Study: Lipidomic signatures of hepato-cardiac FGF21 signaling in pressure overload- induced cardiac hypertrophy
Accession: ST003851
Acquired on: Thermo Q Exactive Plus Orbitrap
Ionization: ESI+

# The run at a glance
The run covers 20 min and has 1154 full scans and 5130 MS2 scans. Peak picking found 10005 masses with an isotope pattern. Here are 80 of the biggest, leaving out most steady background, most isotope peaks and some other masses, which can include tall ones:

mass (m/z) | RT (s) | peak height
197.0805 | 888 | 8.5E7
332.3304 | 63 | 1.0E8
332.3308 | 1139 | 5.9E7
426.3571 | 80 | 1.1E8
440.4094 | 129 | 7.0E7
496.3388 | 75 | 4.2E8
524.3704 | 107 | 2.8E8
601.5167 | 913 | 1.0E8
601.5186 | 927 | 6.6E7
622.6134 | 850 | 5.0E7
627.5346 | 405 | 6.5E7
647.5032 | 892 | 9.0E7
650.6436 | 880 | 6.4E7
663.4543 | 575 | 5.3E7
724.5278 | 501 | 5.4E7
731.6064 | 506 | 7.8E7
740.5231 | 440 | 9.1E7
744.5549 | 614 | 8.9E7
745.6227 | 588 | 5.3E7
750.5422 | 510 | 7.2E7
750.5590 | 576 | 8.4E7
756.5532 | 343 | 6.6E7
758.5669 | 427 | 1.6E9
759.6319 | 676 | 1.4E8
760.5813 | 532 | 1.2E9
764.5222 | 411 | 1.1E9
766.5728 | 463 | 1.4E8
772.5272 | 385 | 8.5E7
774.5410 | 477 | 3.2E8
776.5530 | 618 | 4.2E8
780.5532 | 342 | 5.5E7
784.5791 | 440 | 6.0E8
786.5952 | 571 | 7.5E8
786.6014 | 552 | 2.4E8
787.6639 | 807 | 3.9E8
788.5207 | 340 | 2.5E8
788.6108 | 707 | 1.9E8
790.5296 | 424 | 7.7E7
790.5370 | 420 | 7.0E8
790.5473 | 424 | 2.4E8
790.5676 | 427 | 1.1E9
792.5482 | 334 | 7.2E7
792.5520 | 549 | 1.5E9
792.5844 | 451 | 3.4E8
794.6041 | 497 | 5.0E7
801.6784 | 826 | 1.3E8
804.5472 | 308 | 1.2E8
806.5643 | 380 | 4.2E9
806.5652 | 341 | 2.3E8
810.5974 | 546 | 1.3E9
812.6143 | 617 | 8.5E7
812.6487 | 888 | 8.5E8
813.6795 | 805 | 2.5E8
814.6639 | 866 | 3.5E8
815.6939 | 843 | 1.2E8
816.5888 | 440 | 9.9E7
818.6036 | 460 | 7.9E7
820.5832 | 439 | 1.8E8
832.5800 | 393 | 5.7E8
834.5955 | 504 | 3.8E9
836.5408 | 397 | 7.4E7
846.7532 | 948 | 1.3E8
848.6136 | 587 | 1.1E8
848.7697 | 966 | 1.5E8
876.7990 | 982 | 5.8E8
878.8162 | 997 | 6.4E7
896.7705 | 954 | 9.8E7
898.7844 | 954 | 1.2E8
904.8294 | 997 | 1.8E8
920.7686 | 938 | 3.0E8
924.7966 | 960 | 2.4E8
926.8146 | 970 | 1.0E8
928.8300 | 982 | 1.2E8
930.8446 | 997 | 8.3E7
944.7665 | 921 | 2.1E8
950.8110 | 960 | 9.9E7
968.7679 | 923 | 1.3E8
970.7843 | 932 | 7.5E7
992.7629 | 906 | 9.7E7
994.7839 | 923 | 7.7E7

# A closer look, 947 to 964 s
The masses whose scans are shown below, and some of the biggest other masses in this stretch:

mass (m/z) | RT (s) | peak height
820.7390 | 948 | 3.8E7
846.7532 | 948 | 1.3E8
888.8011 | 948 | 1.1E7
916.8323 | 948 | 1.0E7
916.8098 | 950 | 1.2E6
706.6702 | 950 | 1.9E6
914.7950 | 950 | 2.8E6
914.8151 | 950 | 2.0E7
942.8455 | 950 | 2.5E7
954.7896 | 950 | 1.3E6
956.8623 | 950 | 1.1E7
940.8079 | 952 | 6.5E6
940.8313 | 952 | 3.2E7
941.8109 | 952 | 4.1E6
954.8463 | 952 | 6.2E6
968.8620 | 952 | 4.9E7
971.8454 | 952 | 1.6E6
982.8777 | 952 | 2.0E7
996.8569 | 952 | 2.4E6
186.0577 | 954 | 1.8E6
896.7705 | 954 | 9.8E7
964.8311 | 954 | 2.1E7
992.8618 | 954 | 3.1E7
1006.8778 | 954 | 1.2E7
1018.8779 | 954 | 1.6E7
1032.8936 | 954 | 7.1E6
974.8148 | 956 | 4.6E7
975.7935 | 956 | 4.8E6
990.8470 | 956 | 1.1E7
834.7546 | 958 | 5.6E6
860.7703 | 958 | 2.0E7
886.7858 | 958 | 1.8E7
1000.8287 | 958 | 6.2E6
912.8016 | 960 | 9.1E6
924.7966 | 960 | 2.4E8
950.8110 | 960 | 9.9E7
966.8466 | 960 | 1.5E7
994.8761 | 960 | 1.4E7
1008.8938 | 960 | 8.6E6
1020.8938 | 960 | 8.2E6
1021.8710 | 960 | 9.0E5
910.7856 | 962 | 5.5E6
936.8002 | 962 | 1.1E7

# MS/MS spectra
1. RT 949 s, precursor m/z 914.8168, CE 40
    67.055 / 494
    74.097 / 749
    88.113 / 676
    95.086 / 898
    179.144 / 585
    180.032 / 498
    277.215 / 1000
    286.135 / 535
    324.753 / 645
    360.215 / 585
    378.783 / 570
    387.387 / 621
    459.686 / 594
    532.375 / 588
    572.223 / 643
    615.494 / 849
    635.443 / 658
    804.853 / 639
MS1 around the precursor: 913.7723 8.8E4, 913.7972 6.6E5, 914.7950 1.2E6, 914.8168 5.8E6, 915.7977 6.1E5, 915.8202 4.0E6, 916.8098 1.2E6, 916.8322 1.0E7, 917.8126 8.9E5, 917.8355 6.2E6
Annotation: Best ion formula, uncertain: C58H108NO6+.

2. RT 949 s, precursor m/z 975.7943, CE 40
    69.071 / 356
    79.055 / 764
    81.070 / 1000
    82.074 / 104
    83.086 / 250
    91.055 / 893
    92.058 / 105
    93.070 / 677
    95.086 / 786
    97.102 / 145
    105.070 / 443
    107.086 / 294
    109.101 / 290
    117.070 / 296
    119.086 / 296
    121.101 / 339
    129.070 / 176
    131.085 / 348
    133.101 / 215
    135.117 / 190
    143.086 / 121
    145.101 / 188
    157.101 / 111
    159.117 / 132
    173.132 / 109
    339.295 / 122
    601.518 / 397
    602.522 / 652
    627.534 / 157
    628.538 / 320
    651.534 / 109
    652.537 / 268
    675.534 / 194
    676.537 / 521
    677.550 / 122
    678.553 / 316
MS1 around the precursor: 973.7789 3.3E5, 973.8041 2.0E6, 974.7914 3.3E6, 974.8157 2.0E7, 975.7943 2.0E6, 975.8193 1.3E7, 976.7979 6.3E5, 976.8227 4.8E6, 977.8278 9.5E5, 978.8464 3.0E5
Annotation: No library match. No confident formula. Fragments with one fitting formula: 173.132 C13H17+, 159.117 C12H15+, 157.101 C12H13+, 145.101 C11H13+, 143.086 C11H11+, 135.117 C10H15+, 133.101 C10H13+, 131.085 C10H11+, 129.070 C10H9+, 121.101 C9H13+, 119.086 C9H11+, 117.070 C9H9+, 109.101 C8H13+, 107.086 C8H11+, 105.070 C8H9+, 97.102 C7H13+, 95.086 C7H11+, 93.070 C7H9+, 91.055 C7H7+, 83.086 C6H11+, 81.070 C6H9+, 79.055 C6H7+, 69.071 C5H9+. The spectrum may be mixed.

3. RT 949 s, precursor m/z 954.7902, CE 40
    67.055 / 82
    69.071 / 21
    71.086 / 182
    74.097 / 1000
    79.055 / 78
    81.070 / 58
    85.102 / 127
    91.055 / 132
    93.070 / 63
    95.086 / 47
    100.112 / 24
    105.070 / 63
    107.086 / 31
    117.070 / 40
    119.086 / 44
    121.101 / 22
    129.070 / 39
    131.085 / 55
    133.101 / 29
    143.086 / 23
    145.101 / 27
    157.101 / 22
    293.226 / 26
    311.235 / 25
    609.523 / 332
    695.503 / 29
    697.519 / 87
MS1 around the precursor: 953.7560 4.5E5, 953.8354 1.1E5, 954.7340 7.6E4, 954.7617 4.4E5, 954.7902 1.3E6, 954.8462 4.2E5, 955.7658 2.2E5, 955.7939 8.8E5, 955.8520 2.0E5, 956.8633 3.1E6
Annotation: Best ion formula, uncertain: C58H109KNO6+. Another ion of the same compound would help confirm this. Confidence 0.76.
Peak formulas, by exact mass:
- m/z 697.519 C42H74KO5+
- m/z 609.523 C36H74KO4+
- m/z 131.085 C10H11+
- m/z 119.086 C9H11+
- m/z 117.070 C9H9+
- m/z 105.070 C8H9+
- m/z 95.086 C7H11+
- m/z 93.070 C7H9+
- m/z 91.055 C7H7+
- m/z 85.102 C6H13+
- m/z 81.070 C6H9+
- m/z 79.055 C6H7+
- m/z 74.097 C4H12N+
- m/z 71.086 C5H11+
- m/z 67.055 C5H7+

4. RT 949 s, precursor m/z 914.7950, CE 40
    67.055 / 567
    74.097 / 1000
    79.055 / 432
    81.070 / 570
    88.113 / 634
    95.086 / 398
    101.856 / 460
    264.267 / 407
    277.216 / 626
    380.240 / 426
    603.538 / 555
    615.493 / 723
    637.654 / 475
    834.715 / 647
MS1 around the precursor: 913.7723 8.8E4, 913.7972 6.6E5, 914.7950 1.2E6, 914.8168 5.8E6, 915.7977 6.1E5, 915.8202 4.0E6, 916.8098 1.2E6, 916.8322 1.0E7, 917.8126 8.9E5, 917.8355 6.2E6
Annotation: Best ion formula, uncertain: C58H106NO6+. The selected precursor is its M+2 isotope peak. Confidence 0.74. The spectrum may be mixed.

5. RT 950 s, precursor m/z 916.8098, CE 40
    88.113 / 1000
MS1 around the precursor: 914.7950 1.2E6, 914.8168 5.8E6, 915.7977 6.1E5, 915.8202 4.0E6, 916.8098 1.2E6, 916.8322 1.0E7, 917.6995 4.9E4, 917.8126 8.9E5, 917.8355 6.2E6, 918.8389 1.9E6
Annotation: Best ion formula, uncertain: C58H108NO6+. The selected precursor is its M+2 isotope peak. Confidence 0.78. The spectrum may be mixed.

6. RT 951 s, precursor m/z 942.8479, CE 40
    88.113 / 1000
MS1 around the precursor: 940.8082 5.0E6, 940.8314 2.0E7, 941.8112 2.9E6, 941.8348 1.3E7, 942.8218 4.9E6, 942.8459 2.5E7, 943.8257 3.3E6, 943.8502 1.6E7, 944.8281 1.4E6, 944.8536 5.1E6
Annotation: Best ion formula, uncertain: C60H112NO6+. Confidence 0.83.

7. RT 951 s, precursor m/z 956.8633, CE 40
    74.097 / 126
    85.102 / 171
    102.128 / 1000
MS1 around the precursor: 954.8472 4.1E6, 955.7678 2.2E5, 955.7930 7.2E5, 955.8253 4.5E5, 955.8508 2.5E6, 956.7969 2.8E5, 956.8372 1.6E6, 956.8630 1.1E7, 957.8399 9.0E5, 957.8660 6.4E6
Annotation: Best ion formula, uncertain: C61H114NO6+. Confidence 0.88.
Peak formulas, by exact mass:
- m/z 85.102 C6H13+

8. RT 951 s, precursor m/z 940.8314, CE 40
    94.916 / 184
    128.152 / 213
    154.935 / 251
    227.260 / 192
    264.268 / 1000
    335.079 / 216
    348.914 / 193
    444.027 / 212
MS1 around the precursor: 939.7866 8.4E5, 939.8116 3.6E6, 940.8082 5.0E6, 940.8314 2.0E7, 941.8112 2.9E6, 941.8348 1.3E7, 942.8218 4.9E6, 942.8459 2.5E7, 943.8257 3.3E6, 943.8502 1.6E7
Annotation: Best ion formula, uncertain: C60H110NO6+.

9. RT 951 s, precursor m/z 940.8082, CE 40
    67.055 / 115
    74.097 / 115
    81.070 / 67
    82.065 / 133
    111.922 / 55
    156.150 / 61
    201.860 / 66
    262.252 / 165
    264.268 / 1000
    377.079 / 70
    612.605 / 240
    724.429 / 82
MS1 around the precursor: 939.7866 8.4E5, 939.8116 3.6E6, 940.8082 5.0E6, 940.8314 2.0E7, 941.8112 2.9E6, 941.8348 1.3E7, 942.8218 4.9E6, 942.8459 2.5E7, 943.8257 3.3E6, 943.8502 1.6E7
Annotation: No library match. No confident formula. Fragments with one fitting formula: 82.065 C5H8N+, 81.070 C6H9+, 74.097 C4H12N+, 67.055 C5H7+. The spectrum may be mixed.

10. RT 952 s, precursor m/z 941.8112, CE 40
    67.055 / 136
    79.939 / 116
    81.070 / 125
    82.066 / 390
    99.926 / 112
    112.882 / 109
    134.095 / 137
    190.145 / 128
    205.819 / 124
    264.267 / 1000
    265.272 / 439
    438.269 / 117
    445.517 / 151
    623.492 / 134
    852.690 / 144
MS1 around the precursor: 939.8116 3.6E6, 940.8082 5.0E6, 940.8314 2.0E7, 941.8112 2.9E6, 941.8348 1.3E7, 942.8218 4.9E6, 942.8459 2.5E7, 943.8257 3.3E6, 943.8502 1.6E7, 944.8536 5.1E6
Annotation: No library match. No confident formula. Fragments with one fitting formula: 82.066 C5H8N+, 81.070 C6H9+, 67.055 C5H7+. The spectrum may be mixed.

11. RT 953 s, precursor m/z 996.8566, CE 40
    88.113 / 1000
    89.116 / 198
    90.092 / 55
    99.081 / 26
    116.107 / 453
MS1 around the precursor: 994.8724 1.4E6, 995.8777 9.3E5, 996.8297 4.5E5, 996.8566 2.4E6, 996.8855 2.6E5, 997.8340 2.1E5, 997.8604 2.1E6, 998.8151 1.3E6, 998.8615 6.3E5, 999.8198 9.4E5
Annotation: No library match. No confident formula. Fragments with one fitting formula: 90.092 C4H12NO+, 88.113 C5H14N+.

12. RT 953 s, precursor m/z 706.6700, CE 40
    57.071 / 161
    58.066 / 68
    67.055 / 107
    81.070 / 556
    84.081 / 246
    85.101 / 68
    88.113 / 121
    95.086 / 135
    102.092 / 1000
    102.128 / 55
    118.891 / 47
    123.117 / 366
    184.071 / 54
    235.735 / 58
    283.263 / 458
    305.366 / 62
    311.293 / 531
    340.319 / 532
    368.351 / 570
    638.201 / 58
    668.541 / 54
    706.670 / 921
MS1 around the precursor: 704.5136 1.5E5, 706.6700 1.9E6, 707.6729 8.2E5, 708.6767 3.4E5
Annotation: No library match. No confident formula. Fragments with one fitting formula: 123.117 C9H15+, 102.128 C6H16N+, 95.086 C7H11+, 88.113 C5H14N+, 85.101 C6H13+, 84.081 C5H10N+, 81.070 C6H9+, 67.055 C5H7+, 58.066 C3H8N+, 57.071 C4H9+.

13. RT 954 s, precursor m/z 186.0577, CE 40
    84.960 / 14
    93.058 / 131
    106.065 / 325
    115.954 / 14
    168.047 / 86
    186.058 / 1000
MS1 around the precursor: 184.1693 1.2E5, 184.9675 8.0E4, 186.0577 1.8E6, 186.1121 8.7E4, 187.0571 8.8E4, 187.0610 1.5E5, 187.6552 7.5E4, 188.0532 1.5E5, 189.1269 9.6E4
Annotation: Best ion formula, uncertain: C8H12NO2S+. Confidence 0.62.
Peak formulas, by exact mass:
- m/z 186.058 C8H12NO2S+ precursor
- m/z 106.065 C7H8N+ (loss of CH4O2S)
- m/z 93.058 C6H7N+•

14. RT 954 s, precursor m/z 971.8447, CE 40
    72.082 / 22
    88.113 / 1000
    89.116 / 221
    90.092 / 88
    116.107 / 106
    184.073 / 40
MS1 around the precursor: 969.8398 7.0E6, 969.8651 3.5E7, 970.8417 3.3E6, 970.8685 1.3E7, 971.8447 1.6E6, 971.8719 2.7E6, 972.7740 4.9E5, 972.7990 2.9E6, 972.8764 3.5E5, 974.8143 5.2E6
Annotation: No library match. No confident formula. Fragments with one fitting formula: 90.092 C4H12NO+, 88.113 C5H14N+. The spectrum may be mixed.

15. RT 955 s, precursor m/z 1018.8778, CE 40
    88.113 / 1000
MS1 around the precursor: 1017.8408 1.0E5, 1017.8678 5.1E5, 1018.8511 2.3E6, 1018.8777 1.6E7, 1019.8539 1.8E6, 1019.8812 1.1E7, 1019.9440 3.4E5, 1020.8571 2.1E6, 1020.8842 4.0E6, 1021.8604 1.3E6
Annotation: Best ion formula, uncertain: C66H116NO6+. This scan alone may not settle the call. Confidence 0.82.

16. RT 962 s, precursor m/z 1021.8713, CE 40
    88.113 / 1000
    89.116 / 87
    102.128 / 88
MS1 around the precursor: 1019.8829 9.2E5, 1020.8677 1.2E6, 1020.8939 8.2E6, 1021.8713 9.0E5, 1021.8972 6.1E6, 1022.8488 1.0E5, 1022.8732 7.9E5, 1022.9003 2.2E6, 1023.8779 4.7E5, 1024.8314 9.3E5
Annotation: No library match. No confident formula. Fragments with one fitting formula: 102.128 C6H16N+, 88.113 C5H14N+. The spectrum may be mixed.

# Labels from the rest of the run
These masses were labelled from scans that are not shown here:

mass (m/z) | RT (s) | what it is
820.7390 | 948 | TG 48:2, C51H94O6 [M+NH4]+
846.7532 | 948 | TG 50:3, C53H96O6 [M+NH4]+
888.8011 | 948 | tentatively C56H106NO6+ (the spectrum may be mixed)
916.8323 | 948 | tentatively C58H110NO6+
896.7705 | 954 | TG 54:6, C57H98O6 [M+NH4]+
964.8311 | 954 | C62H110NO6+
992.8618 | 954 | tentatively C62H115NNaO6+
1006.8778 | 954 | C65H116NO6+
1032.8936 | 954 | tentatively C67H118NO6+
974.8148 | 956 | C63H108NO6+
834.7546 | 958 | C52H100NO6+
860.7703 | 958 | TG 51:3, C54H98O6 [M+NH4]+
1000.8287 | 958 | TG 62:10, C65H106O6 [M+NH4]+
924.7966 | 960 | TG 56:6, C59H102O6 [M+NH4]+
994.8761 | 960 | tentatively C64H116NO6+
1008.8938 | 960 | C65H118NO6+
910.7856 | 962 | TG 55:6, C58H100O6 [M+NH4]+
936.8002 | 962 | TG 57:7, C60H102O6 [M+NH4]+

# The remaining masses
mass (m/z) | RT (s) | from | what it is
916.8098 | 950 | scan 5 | perhaps an isotope peak of C58H108NO6+
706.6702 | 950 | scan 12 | unknown
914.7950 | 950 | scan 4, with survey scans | probably an isotope peak of 913.7940
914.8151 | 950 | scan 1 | tentatively C58H108NO6+
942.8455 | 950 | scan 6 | tentatively C60H112NO6+
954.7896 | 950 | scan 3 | tentatively C58H109KNO6+
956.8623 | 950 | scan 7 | tentatively C61H114NO6+
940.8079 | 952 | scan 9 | unknown
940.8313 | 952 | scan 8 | tentatively C60H110NO6+
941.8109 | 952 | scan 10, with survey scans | probably an isotope peak of 939.8134
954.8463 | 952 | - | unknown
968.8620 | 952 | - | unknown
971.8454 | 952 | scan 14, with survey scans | probably an isotope peak of 968.8370
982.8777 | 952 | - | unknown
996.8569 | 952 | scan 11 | unknown
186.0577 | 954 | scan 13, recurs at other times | tentatively C8H12NO2S+ (perhaps background, or a peak's tail)
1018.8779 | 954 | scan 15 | tentatively C66H116NO6+
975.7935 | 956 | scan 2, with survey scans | probably an isotope peak of 974.7913
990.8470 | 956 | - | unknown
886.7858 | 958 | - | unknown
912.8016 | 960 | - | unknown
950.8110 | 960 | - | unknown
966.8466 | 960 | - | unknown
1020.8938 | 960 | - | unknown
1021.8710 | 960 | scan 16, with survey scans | probably an isotope peak of 1020.8676